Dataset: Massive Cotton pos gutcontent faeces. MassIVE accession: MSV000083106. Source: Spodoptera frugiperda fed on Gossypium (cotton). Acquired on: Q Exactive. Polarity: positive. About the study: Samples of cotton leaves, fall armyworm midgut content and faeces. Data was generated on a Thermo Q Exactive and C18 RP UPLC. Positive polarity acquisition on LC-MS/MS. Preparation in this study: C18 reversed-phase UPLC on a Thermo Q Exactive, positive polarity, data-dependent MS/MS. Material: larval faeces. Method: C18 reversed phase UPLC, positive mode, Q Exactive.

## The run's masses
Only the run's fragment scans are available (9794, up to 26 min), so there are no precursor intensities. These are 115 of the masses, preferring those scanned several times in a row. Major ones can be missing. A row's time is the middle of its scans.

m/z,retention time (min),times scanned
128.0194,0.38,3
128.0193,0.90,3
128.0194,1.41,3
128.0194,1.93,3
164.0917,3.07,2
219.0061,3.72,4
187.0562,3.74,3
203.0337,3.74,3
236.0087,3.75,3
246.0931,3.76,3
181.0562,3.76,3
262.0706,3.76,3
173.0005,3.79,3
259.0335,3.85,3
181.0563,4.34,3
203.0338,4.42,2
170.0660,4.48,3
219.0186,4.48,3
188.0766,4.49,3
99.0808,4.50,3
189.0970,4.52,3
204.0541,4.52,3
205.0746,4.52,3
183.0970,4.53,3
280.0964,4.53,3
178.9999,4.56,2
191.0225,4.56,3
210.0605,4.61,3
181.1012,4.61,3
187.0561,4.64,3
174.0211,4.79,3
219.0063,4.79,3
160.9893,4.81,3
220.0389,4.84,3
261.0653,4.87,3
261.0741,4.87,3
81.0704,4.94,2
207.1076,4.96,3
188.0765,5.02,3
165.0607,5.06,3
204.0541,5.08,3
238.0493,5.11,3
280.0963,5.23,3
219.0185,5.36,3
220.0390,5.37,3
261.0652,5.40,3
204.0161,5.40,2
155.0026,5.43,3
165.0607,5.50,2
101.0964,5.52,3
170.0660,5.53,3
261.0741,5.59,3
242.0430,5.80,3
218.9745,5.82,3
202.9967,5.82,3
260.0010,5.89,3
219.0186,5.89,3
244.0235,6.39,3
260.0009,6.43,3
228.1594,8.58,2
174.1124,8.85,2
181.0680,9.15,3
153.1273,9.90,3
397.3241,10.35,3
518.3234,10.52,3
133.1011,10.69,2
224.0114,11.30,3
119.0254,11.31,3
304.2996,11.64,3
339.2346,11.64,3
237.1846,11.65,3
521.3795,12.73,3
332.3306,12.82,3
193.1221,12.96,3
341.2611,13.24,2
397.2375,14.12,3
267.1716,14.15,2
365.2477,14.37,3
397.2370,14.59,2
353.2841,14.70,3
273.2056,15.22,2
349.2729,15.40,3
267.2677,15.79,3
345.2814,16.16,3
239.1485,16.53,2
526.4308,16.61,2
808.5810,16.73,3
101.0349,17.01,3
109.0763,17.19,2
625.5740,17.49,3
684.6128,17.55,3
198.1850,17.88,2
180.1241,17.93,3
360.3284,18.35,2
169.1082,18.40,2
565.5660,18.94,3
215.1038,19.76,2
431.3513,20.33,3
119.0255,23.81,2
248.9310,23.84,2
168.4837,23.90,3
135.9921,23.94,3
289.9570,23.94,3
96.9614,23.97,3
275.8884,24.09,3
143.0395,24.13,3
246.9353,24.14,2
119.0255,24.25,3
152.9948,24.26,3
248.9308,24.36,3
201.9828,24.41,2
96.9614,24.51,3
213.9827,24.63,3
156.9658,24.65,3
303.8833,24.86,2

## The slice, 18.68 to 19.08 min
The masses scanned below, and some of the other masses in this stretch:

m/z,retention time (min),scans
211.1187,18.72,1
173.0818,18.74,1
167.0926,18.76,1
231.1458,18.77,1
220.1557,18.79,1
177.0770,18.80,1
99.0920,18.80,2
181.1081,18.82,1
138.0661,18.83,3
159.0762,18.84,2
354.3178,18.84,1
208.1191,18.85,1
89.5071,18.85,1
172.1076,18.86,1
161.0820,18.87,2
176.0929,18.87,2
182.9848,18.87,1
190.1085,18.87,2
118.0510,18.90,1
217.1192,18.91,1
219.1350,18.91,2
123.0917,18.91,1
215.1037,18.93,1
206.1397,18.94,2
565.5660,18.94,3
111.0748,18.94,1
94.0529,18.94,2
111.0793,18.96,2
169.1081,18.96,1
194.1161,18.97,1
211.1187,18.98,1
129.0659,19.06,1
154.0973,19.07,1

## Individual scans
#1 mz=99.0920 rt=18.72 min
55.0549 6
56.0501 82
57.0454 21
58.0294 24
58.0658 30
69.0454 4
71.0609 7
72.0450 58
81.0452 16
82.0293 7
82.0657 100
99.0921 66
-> Composition C5H11N2+; not identified further. (p = 0.99).
Annotated peaks:
- 99.0921 = C5H11N2+ precursor
- 82.0657 = C5H8N+ (loss of NH3)
- 71.0609 = C3H7N2+ (loss of C2H4)
- 69.0454 = C3H5N2+ (loss of C2H6)
- 58.0658 = C3H8N+ (loss of C2H3N)
- 57.0454 = C2H5N2+ (loss of C3H6)
- 56.0501 = C3H6N+ (loss of C2H5N)
- 55.0549 = C4H7+ (loss of CH4N2)

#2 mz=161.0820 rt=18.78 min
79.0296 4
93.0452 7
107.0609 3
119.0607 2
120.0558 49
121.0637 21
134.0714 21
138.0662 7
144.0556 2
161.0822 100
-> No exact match. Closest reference: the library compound, CCc1noc(C2CN=CNC2)n1 ([M+H-H2O]+ 163.0978), shifted by -2.0157 (-H2). That gives C8H9N4+. Treat the relationship as a lead only.
Annotated peaks:
- 161.0822 = C8H9N4+ precursor
- 134.0714 = C7H8N3+ (loss of HCN)
- 121.0637 = C6H7N3+•
- 120.0558 = C6H6N3+ (loss of C2H3N)
- 119.0607 = C7H7N2+ (loss of CH2N2)
- 93.0452 = C5H5N2+ (loss of C3H4N2)
- 79.0296 = C4H3N2+ (loss of C4H6N2)

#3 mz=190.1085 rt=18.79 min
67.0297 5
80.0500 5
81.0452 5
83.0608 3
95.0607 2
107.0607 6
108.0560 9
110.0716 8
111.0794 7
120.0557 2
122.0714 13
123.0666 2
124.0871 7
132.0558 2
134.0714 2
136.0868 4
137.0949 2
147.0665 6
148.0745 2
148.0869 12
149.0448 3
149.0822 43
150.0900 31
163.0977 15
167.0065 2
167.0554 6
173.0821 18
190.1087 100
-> Composition C9H12N5+; not identified further. (p = 0.99).
Annotated peaks:
- 190.1087 = C9H12N5+ precursor
- 173.0821 = C9H9N4+ (loss of NH3)
- 163.0977 = C8H11N4+ (loss of HCN)
- 150.0900 = C7H10N4+•
- 149.0822 = C7H9N4+ (loss of C2H3N)
- 148.0869 = C8H10N3+ (loss of CH2N2)
- 147.0665 = C7H7N4+ (loss of C2H5N)
- 136.0868 = C7H10N3+ (loss of C2H2N2)
- 134.0714 = C7H8N3+ (loss of C2H4N2)
- 132.0558 = C7H6N3+ (loss of C2H6N2)
- 124.0871 = C6H10N3+ (loss of C3H2N2)
- 123.0666 = C5H7N4+ (loss of C4H5N)
- 122.0714 = C6H8N3+ (loss of C3H4N2)
- 120.0557 = C6H6N3+ (loss of C3H6N2)
- 110.0716 = C5H8N3+ (loss of C4H4N2)
- 108.0560 = C5H6N3+ (loss of C4H6N2)
- 107.0607 = C6H7N2+ (loss of C3H5N3)
- 95.0607 = C5H7N2+ (loss of C4H5N3)
- 83.0608 = C4H7N2+
- 81.0452 = C4H5N2+
- 80.0500 = C5H6N+
- 67.0297 = C3H3N2+

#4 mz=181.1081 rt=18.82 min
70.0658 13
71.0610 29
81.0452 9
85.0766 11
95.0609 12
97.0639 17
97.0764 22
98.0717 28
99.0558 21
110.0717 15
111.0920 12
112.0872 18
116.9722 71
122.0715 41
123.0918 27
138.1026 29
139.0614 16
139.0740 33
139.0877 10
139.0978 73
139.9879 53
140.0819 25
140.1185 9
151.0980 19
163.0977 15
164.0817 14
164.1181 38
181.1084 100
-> Composition C8H13N4O+; not identified further. Another ion of the same compound would help confirm this. (p = 0.98).
Annotated peaks:
- 181.1084 = C8H13N4O+ precursor
- 164.0817 = C8H10N3O+ (loss of NH3)
- 163.0977 = C8H11N4+ (loss of H2O)
- 151.0980 = C7H11N4+ (loss of CH2O)
- 140.0819 = C6H10N3O+ (loss of C2H3N)
- 139.0978 = C6H11N4+ (loss of C2H2O)
- 139.0877 = C7H11N2O+ (loss of CH2N2)
- 139.0740 = C6H9N3O+•
- 139.0614 = C5H7N4O+ (loss of C3H6)
- 138.1026 = C7H12N3+ (loss of HNCO)
- 123.0918 = C7H11N2+ (loss of CH2N2O)
- 122.0715 = C6H8N3+ (loss of C2H5NO)
- 112.0872 = C5H10N3+ (loss of C3H3NO)
- 111.0920 = C6H11N2+ (loss of C2H2N2O)
- 110.0717 = C5H8N3+ (loss of C3H5NO)
- 99.0558 = C4H7N2O+ (loss of C4H6N2)
- 98.0717 = C4H8N3+ (loss of C4H5NO)
- 97.0764 = C5H9N2+ (loss of C3H4N2O)
- 95.0609 = C5H7N2+ (loss of C3H6N2O)
- 85.0766 = C4H9N2+ (loss of C4H4N2O)
- 81.0452 = C4H5N2+
- 71.0610 = C3H7N2+
- 70.0658 = C4H8N+

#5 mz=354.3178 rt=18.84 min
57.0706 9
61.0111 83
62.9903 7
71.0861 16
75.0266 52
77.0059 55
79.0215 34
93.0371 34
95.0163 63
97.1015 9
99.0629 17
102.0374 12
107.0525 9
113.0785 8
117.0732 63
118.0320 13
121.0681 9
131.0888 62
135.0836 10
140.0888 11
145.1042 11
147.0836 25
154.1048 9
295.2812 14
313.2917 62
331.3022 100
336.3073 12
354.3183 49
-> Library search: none. No formula scored well. Low-mass fragments fit 97.1015 C7H13+, 71.0861 C5H11+, 57.0706 C4H9+.

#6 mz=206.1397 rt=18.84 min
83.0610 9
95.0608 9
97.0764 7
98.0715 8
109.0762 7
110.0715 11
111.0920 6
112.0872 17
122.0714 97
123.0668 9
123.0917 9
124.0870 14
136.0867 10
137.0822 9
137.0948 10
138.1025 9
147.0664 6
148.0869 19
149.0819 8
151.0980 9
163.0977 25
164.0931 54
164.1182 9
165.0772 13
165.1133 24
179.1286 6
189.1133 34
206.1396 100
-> Best ion formula, uncertain: C10H16N5+. (p = 0.81).
Annotated peaks:
- 206.1396 = C10H16N5+ precursor
- 189.1133 = C10H13N4+ (loss of NH3)
- 165.1133 = C8H13N4+ (loss of C2H3N)
- 164.1182 = C9H14N3+ (loss of CH2N2)
- 164.0931 = C7H10N5+ (loss of C3H6)
- 163.0977 = C8H11N4+ (loss of C2H5N)
- 151.0980 = C7H11N4+ (loss of C3H5N)
- 149.0819 = C7H9N4+ (loss of C3H7N)
- 148.0869 = C8H10N3+ (loss of C2H6N2)
- 147.0664 = C7H7N4+ (loss of C3H9N)
- 138.1025 = C7H12N3+ (loss of C3H4N2)
- 137.0822 = C6H9N4+ (loss of C4H7N)
- 136.0867 = C7H10N3+ (loss of C3H6N2)
- 124.0870 = C6H10N3+ (loss of C4H6N2)
- 123.0917 = C7H11N2+ (loss of C3H5N3)
- 123.0668 = C5H7N4+ (loss of C5H9N)
- 122.0714 = C6H8N3+ (loss of C4H8N2)
- 112.0872 = C5H10N3+ (loss of C5H6N2)
- 111.0920 = C6H11N2+ (loss of C4H5N3)
- 110.0715 = C5H8N3+ (loss of C5H8N2)
- 109.0762 = C6H9N2+ (loss of C4H7N3)
- 98.0715 = C4H8N3+
- 97.0764 = C5H9N2+
- 95.0608 = C5H7N2+
- 83.0610 = C4H7N2+

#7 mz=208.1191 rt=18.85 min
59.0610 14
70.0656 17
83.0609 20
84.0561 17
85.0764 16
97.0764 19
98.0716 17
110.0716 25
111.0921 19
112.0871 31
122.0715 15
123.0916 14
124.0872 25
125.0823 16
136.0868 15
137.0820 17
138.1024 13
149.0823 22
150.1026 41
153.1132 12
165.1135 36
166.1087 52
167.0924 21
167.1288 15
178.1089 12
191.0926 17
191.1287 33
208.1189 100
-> Best ion formula, uncertain: C9H14N5O+. (p = 0.61).
Annotated peaks:
- 208.1189 = C9H14N5O+ precursor
- 191.0926 = C9H11N4O+ (loss of NH3)
- 178.1089 = C8H12N5+ (loss of CH2O)
- 167.0924 = C7H11N4O+ (loss of C2H3N)
- 166.1087 = C7H12N5+ (loss of C2H2O)
- 165.1135 = C8H13N4+ (loss of HNCO)
- 153.1132 = C7H13N4+ (loss of C2HNO)
- 150.1026 = C8H12N3+ (loss of CH2N2O)
- 149.0823 = C7H9N4+ (loss of C2H5NO)
- 138.1024 = C7H12N3+ (loss of C2H2N2O)
- 137.0820 = C6H9N4+ (loss of C3H5NO)
- 136.0868 = C7H10N3+ (loss of C2H4N2O)
- 125.0823 = C5H9N4+ (loss of C4H5NO)
- 124.0872 = C6H10N3+ (loss of C3H4N2O)
- 123.0916 = C7H11N2+ (loss of C2H3N3O)
- 122.0715 = C6H8N3+ (loss of C3H6N2O)
- 112.0871 = C5H10N3+ (loss of C4H4N2O)
- 111.0921 = C6H11N2+ (loss of C3H3N3O)
- 110.0716 = C5H8N3+ (loss of C4H6N2O)
- 98.0716 = C4H8N3+
- 97.0764 = C5H9N2+
- 85.0764 = C4H9N2+
- 84.0561 = C3H6N3+
- 83.0609 = C4H7N2+
- 70.0656 = C4H8N+
- 59.0610 = C2H7N2+

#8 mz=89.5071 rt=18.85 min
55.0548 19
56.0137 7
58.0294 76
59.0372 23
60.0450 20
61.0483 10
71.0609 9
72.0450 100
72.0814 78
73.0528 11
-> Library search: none. No formula scored well.

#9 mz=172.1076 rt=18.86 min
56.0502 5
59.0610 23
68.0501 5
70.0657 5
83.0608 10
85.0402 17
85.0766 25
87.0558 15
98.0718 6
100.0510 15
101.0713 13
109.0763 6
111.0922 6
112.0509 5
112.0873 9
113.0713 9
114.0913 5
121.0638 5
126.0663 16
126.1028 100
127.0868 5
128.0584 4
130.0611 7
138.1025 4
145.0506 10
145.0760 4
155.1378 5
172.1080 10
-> Composition C7H14N3O2+; not identified further. (p = 0.95).
Annotated peaks:
- 172.1080 = C7H14N3O2+ precursor
- 130.0611 = C4H8N3O2+ (loss of C3H6)
- 127.0868 = C6H11N2O+ (loss of CH3NO)
- 126.1028 = C6H12N3+ (loss of CH2O2)
- 126.0663 = C5H8N3O+ (loss of C2H6O)
- 114.0913 = C6H12NO+ (loss of CH2N2O)
- 113.0713 = C5H9N2O+ (loss of C2H5NO)
- 112.0873 = C5H10N3+ (loss of C2H4O2)
- 112.0509 = C4H6N3O+ (loss of C3H8O)
- 111.0922 = C6H11N2+ (loss of CH3NO2)
- 109.0763 = C6H9N2+ (loss of CH5NO2)
- 101.0713 = C4H9N2O+ (loss of C3H5NO)
- 100.0510 = C3H6N3O+ (loss of C4H8O)
- 98.0718 = C4H8N3+ (loss of C3H6O2)
- 87.0558 = C3H7N2O+ (loss of C4H7NO)
- 85.0766 = C4H9N2+ (loss of C3H5NO2)
- 85.0402 = C3H5N2O+ (loss of C4H9NO)
- 83.0608 = C4H7N2+ (loss of C3H7NO2)
- 70.0657 = C4H8N+
- 68.0501 = C4H6N+
- 59.0610 = C2H7N2+
- 56.0502 = C3H6N+

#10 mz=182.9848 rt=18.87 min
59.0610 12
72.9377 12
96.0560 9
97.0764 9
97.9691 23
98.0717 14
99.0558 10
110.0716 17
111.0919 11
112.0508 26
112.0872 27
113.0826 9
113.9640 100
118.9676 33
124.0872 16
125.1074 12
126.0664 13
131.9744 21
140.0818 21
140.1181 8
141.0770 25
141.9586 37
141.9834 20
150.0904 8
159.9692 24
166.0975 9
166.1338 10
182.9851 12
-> Likely iron adduct ion: FeC5H7N2O2+. (p = 0.93)

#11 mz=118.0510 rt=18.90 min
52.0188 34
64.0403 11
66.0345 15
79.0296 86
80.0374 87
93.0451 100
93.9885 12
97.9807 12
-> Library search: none. No formula scored well. Low-mass fragments fit 66.0345 C4H4N+, 52.0188 C3H2N+.

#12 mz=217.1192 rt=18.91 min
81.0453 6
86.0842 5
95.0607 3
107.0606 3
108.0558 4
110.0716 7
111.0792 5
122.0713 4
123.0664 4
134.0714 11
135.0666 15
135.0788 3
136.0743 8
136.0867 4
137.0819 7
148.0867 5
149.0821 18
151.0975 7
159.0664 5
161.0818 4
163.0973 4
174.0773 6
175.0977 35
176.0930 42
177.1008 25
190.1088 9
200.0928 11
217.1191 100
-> Best ion formula, uncertain: C10H13N6+. (p = 0.77).
Annotated peaks:
- 217.1191 = C10H13N6+ precursor
- 200.0928 = C10H10N5+ (loss of NH3)
- 190.1088 = C9H12N5+ (loss of HCN)
- 177.1008 = C8H11N5+•
- 176.0930 = C8H10N5+ (loss of C2H3N)
- 175.0977 = C9H11N4+ (loss of CH2N2)
- 174.0773 = C8H8N5+ (loss of C2H5N)
- 161.0818 = C8H9N4+ (loss of C2H4N2)
- 159.0664 = C8H7N4+ (loss of C2H6N2)
- 151.0975 = C7H11N4+ (loss of C3H2N2)
- 149.0821 = C7H9N4+ (loss of C3H4N2)
- 148.0867 = C8H10N3+ (loss of C2H3N3)
- 137.0819 = C6H9N4+ (loss of C4H4N2)
- 136.0867 = C7H10N3+ (loss of C3H3N3)
- 136.0743 = C6H8N4+•
- 135.0666 = C6H7N4+ (loss of C4H6N2)
- 134.0714 = C7H8N3+ (loss of C3H5N3)
- 123.0664 = C5H7N4+ (loss of C5H6N2)
- 122.0713 = C6H8N3+ (loss of C4H5N3)
- 110.0716 = C5H8N3+
- 108.0558 = C5H6N3+
- 107.0606 = C6H7N2+
- 95.0607 = C5H7N2+
- 81.0453 = C4H5N2+

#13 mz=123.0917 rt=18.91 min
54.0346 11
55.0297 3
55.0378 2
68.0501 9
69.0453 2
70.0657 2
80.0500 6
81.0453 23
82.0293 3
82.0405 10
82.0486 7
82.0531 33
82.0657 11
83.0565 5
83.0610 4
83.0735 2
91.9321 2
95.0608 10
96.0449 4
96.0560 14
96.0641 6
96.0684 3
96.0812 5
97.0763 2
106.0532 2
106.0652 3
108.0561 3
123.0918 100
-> Composition C7H11N2+; not identified further. (p = 0.96).
Annotated peaks:
- 123.0918 = C7H11N2+ precursor
- 106.0652 = C7H8N+ (loss of NH3)
- 97.0763 = C5H9N2+ (loss of C2H2)
- 96.0812 = C6H10N+ (loss of HCN)
- 95.0608 = C5H7N2+ (loss of C2H4)
- 83.0610 = C4H7N2+ (loss of C3H4)
- 82.0657 = C5H8N+ (loss of C2H3N)
- 81.0453 = C4H5N2+ (loss of C3H6)
- 80.0500 = C5H6N+ (loss of C2H5N)
- 70.0657 = C4H8N+ (loss of C3H3N)
- 69.0453 = C3H5N2+ (loss of C4H6)
- 68.0501 = C4H6N+ (loss of C3H5N)
- 55.0297 = C2H3N2+ (loss of C5H8)
- 54.0346 = C3H4N+ (loss of C4H7N)

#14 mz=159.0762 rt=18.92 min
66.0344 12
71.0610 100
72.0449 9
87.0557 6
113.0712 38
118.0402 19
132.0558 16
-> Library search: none. Formula candidates: C6H11N2O3+ 0.87. If right, neutral C6H10N2O3, [M+H]+. If C6H11N2O3+: peaks explained: 113.0712 C5H9N2O+, 87.0557 C3H7N2O+, 72.0449 C3H6NO+, 71.0610 C3H7N2+, 66.0344 C4H4N+. Mass differences fit CH2O2 to 113.0712.

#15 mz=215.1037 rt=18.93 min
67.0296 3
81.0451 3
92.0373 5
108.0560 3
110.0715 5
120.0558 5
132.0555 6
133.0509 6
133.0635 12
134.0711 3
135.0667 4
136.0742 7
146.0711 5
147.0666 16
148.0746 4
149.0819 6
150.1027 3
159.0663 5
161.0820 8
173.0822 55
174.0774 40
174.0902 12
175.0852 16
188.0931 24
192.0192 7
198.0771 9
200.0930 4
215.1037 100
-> Best ion formula, uncertain: C10H11N6+. The call may need more than this one scan. (p = 0.84).
Annotated peaks:
- 215.1037 = C10H11N6+ precursor
- 198.0771 = C10H8N5+ (loss of NH3)
- 188.0931 = C9H10N5+ (loss of HCN)
- 175.0852 = C8H9N5+•
- 174.0902 = C9H10N4+•
- 174.0774 = C8H8N5+ (loss of C2H3N)
- 173.0822 = C9H9N4+ (loss of CH2N2)
- 161.0820 = C8H9N4+ (loss of C2H2N2)
- 159.0663 = C8H7N4+ (loss of C2H4N2)
- 149.0819 = C7H9N4+ (loss of C3H2N2)
- 147.0666 = C7H7N4+ (loss of C3H4N2)
- 146.0711 = C8H8N3+ (loss of C2H3N3)
- 136.0742 = C6H8N4+•
- 135.0667 = C6H7N4+ (loss of C4H4N2)
- 134.0711 = C7H8N3+ (loss of C3H3N3)
- 133.0635 = C7H7N3+•
- 133.0509 = C6H5N4+ (loss of C4H6N2)
- 132.0555 = C7H6N3+ (loss of C3H5N3)
- 120.0558 = C6H6N3+ (loss of C4H5N3)
- 110.0715 = C5H8N3+
- 108.0560 = C5H6N3+
- 81.0451 = C4H5N2+
- 67.0296 = C3H3N2+

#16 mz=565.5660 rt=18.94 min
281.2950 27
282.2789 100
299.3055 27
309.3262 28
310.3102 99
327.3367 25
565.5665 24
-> [M+H]+ of C36H72N2O2; probably N-[2-(hexadecanoylamino)ethyl]octadecanamide, CCCCCCCCCCCCCCCCCC(=O)NCCNC(=O)CCCCCCCCCCCCCCC or a near isomer. (p = 0.73). Class: Fatty Acyls.
Annotated peaks:
- 565.5665 = C36H73N2O2+ precursor
- 327.3367 = C20H43N2O+
- 310.3102 = C20H40NO+
- 309.3262 = C20H41N2+
- 299.3055 = C18H39N2O+
- 282.2789 = C18H36NO+
- 281.2950 = C18H37N2+

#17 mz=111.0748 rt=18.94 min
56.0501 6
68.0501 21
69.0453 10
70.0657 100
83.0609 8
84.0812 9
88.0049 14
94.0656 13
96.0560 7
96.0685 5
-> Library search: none. No formula scored well.

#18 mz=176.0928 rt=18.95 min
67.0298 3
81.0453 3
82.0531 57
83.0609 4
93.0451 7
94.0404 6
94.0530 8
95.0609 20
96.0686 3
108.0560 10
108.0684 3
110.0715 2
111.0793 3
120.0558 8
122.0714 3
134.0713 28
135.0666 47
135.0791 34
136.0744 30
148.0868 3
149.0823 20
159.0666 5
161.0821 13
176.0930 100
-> Composition C8H10N5+; not identified further. May be an in-source fragment. (p = 0.99).
Annotated peaks:
- 176.0930 = C8H10N5+ precursor
- 159.0666 = C8H7N4+ (loss of NH3)
- 149.0823 = C7H9N4+ (loss of HCN)
- 136.0744 = C6H8N4+•
- 135.0791 = C7H9N3+•
- 135.0666 = C6H7N4+ (loss of C2H3N)
- 134.0713 = C7H8N3+ (loss of CH2N2)
- 122.0714 = C6H8N3+ (loss of C2H2N2)
- 120.0558 = C6H6N3+ (loss of C2H4N2)
- 110.0715 = C5H8N3+ (loss of C3H2N2)
- 108.0560 = C5H6N3+ (loss of C3H4N2)
- 95.0609 = C5H7N2+ (loss of C3H3N3)
- 94.0530 = C5H6N2+•
- 94.0404 = C4H4N3+ (loss of C4H6N2)
- 93.0451 = C5H5N2+ (loss of C3H5N3)
- 83.0609 = C4H7N2+ (loss of C4H3N3)
- 81.0453 = C4H5N2+ (loss of C4H5N3)
- 67.0298 = C3H3N2+

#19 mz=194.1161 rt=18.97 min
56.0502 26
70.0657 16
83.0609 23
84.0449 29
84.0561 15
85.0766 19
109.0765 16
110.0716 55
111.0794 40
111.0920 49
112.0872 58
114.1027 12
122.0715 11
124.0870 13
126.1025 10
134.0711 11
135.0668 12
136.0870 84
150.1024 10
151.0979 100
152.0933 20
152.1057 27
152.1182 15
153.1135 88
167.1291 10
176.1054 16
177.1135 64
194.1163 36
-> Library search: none. No formula scored well. Mass differences fit H2O to 176.1054, C2H2O to 152.1057. Low-mass fragments fit 153.1135 C7H13N4+, 152.1182 C8H14N3+, 152.0933 C6H10N5+, 150.1024 C8H12N3+, 136.0870 C7H10N3+, 135.0668 C6H7N4+, 134.0711 C7H8N3+, 126.1025 C6H12N3+, 124.0870 C6H10N3+, 122.0715 C6H8N3+, 114.1027 C5H12N3+, 85.0766 C4H9N2+, 84.0449 C4H6NO+, 70.0657 C4H8N+, 56.0502 C3H6N+.

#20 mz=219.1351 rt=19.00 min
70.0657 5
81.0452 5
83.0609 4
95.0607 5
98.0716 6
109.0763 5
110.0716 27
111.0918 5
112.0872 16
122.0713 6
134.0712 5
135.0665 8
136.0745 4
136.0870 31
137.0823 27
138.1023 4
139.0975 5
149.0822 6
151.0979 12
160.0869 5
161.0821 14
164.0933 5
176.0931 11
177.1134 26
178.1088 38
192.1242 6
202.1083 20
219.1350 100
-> Best ion formula, uncertain: C10H15N6+. (p = 0.74).
Annotated peaks:
- 219.1350 = C10H15N6+ precursor
- 192.1242 = C9H14N5+ (loss of HCN)
- 178.1088 = C8H12N5+ (loss of C2H3N)
- 176.0931 = C8H10N5+ (loss of C2H5N)
- 164.0933 = C7H10N5+ (loss of C3H5N)
- 161.0821 = C8H9N4+ (loss of C2H6N2)
- 160.0869 = C9H10N3+ (loss of CH5N3)
- 151.0979 = C7H11N4+ (loss of C3H4N2)
- 149.0822 = C7H9N4+ (loss of C3H6N2)
- 139.0975 = C6H11N4+ (loss of C4H4N2)
- 138.1023 = C7H12N3+ (loss of C3H3N3)
- 137.0823 = C6H9N4+ (loss of C4H6N2)
- 136.0870 = C7H10N3+ (loss of C3H5N3)
- 136.0745 = C6H8N4+•
- 135.0665 = C6H7N4+ (loss of C4H8N2)
- 134.0712 = C7H8N3+ (loss of C3H7N3)
- 122.0713 = C6H8N3+ (loss of C4H7N3)
- 112.0872 = C5H10N3+
- 111.0918 = C6H11N2+
- 110.0716 = C5H8N3+
- 109.0763 = C6H9N2+
- 98.0716 = C4H8N3+
- 95.0607 = C5H7N2+
- 83.0609 = C4H7N2+
- 81.0452 = C4H5N2+
- 70.0657 = C4H8N+

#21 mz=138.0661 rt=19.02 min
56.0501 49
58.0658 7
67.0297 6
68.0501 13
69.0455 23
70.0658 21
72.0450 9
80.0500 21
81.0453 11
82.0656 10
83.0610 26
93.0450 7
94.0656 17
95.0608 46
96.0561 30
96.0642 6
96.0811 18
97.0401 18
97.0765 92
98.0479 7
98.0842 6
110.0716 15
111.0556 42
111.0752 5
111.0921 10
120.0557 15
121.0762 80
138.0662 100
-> Composition C6H8N3O+; not identified further. (p = 1.00).
Annotated peaks:
- 138.0662 = C6H8N3O+ precursor
- 120.0557 = C6H6N3+ (loss of H2O)
- 111.0556 = C5H7N2O+ (loss of HCN)
- 110.0716 = C5H8N3+ (loss of CO)
- 97.0401 = C4H5N2O+ (loss of C2H3N)
- 96.0561 = C4H6N3+ (loss of C2H2O)
- 95.0608 = C5H7N2+ (loss of HNCO)
- 93.0450 = C5H5N2+ (loss of CH3NO)
- 83.0610 = C4H7N2+ (loss of C2HNO)
- 82.0656 = C5H8N+ (loss of CN2O)
- 81.0453 = C4H5N2+ (loss of C2H3NO)
- 80.0500 = C5H6N+ (loss of CH2N2O)
- 72.0450 = C3H6NO+ (loss of C3H2N2)
- 70.0658 = C4H8N+ (loss of C2N2O)
- 69.0455 = C3H5N2+ (loss of C3H3NO)
- 68.0501 = C4H6N+ (loss of C2H2N2O)
- 67.0297 = C3H3N2+ (loss of C3H5NO)
- 56.0501 = C3H6N+ (loss of C3H2N2O)

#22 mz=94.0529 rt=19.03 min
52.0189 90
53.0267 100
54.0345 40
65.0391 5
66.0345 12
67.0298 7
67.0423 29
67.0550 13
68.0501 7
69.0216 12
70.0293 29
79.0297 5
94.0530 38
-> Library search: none. No formula scored well. Mass differences fit HCN to 67.0423. Low-mass fragments fit 79.0297 C4H3N2+, 67.0298 C3H3N2+, 66.0345 C4H4N+, 65.0391 C5H5+, 54.0345 C3H4N+, 52.0189 C3H2N+.

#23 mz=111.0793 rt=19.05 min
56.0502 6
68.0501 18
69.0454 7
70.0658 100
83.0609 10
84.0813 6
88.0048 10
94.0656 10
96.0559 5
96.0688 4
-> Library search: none. No formula scored well. Low-mass fragments fit 83.0609 C4H7N2+, 70.0658 C4H8N+, 69.0454 C3H5N2+, 68.0501 C4H6N+, 56.0502 C3H6N+.

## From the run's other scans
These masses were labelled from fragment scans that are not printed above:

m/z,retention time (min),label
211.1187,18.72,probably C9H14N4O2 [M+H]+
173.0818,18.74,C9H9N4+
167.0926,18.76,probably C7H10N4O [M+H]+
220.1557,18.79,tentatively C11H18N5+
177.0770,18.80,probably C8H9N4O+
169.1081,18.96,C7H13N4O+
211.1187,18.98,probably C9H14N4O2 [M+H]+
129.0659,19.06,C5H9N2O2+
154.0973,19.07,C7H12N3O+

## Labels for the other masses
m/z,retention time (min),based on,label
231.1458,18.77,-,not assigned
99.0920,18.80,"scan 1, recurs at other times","C5H11N2+ (perhaps background, or a peak's tail)"
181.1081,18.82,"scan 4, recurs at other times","probably C8H13N4O+ (perhaps background, or a peak's tail)"
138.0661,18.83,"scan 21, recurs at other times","C6H8N3O+ (perhaps background, or a peak's tail)"
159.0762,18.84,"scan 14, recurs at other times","not assigned (perhaps background, or a peak's tail)"
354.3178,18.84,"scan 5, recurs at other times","not assigned (perhaps background, or a peak's tail)"
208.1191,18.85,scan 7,tentatively C9H14N5O+
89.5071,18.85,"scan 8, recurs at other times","not assigned (perhaps background, or a peak's tail)"
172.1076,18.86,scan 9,C7H14N3O2+
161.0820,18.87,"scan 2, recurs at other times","C8H9N4+ (perhaps background, or a peak's tail)"
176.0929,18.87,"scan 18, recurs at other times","C8H10N5+ (perhaps background, or a peak's tail)"
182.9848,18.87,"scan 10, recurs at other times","probably an iron adduct ion (perhaps background, or a peak's tail)"
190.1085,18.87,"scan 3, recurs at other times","C9H12N5+ (perhaps background, or a peak's tail)"
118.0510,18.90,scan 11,not assigned
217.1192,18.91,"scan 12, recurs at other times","tentatively C10H13N6+ (perhaps background, or a peak's tail)"
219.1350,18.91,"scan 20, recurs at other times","tentatively C10H15N6+ (perhaps background, or a peak's tail)"
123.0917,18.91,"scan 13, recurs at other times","C7H11N2+ (perhaps background, or a peak's tail)"
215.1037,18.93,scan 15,tentatively C10H11N6+
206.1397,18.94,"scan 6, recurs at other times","tentatively C10H16N5+ (perhaps background, or a peak's tail)"
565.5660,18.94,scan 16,"likely N-[2-(hexadecanoylamino)ethyl]octadecanamide or an isomer, C36H72N2O2 [M+H]+, usually a lab contaminant"
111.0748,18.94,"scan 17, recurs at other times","not assigned (perhaps background, or a peak's tail)"
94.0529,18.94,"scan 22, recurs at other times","not assigned (perhaps background, or a peak's tail)"
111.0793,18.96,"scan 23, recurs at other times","not assigned (perhaps background, or a peak's tail)"
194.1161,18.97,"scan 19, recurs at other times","not assigned (perhaps background, or a peak's tail)"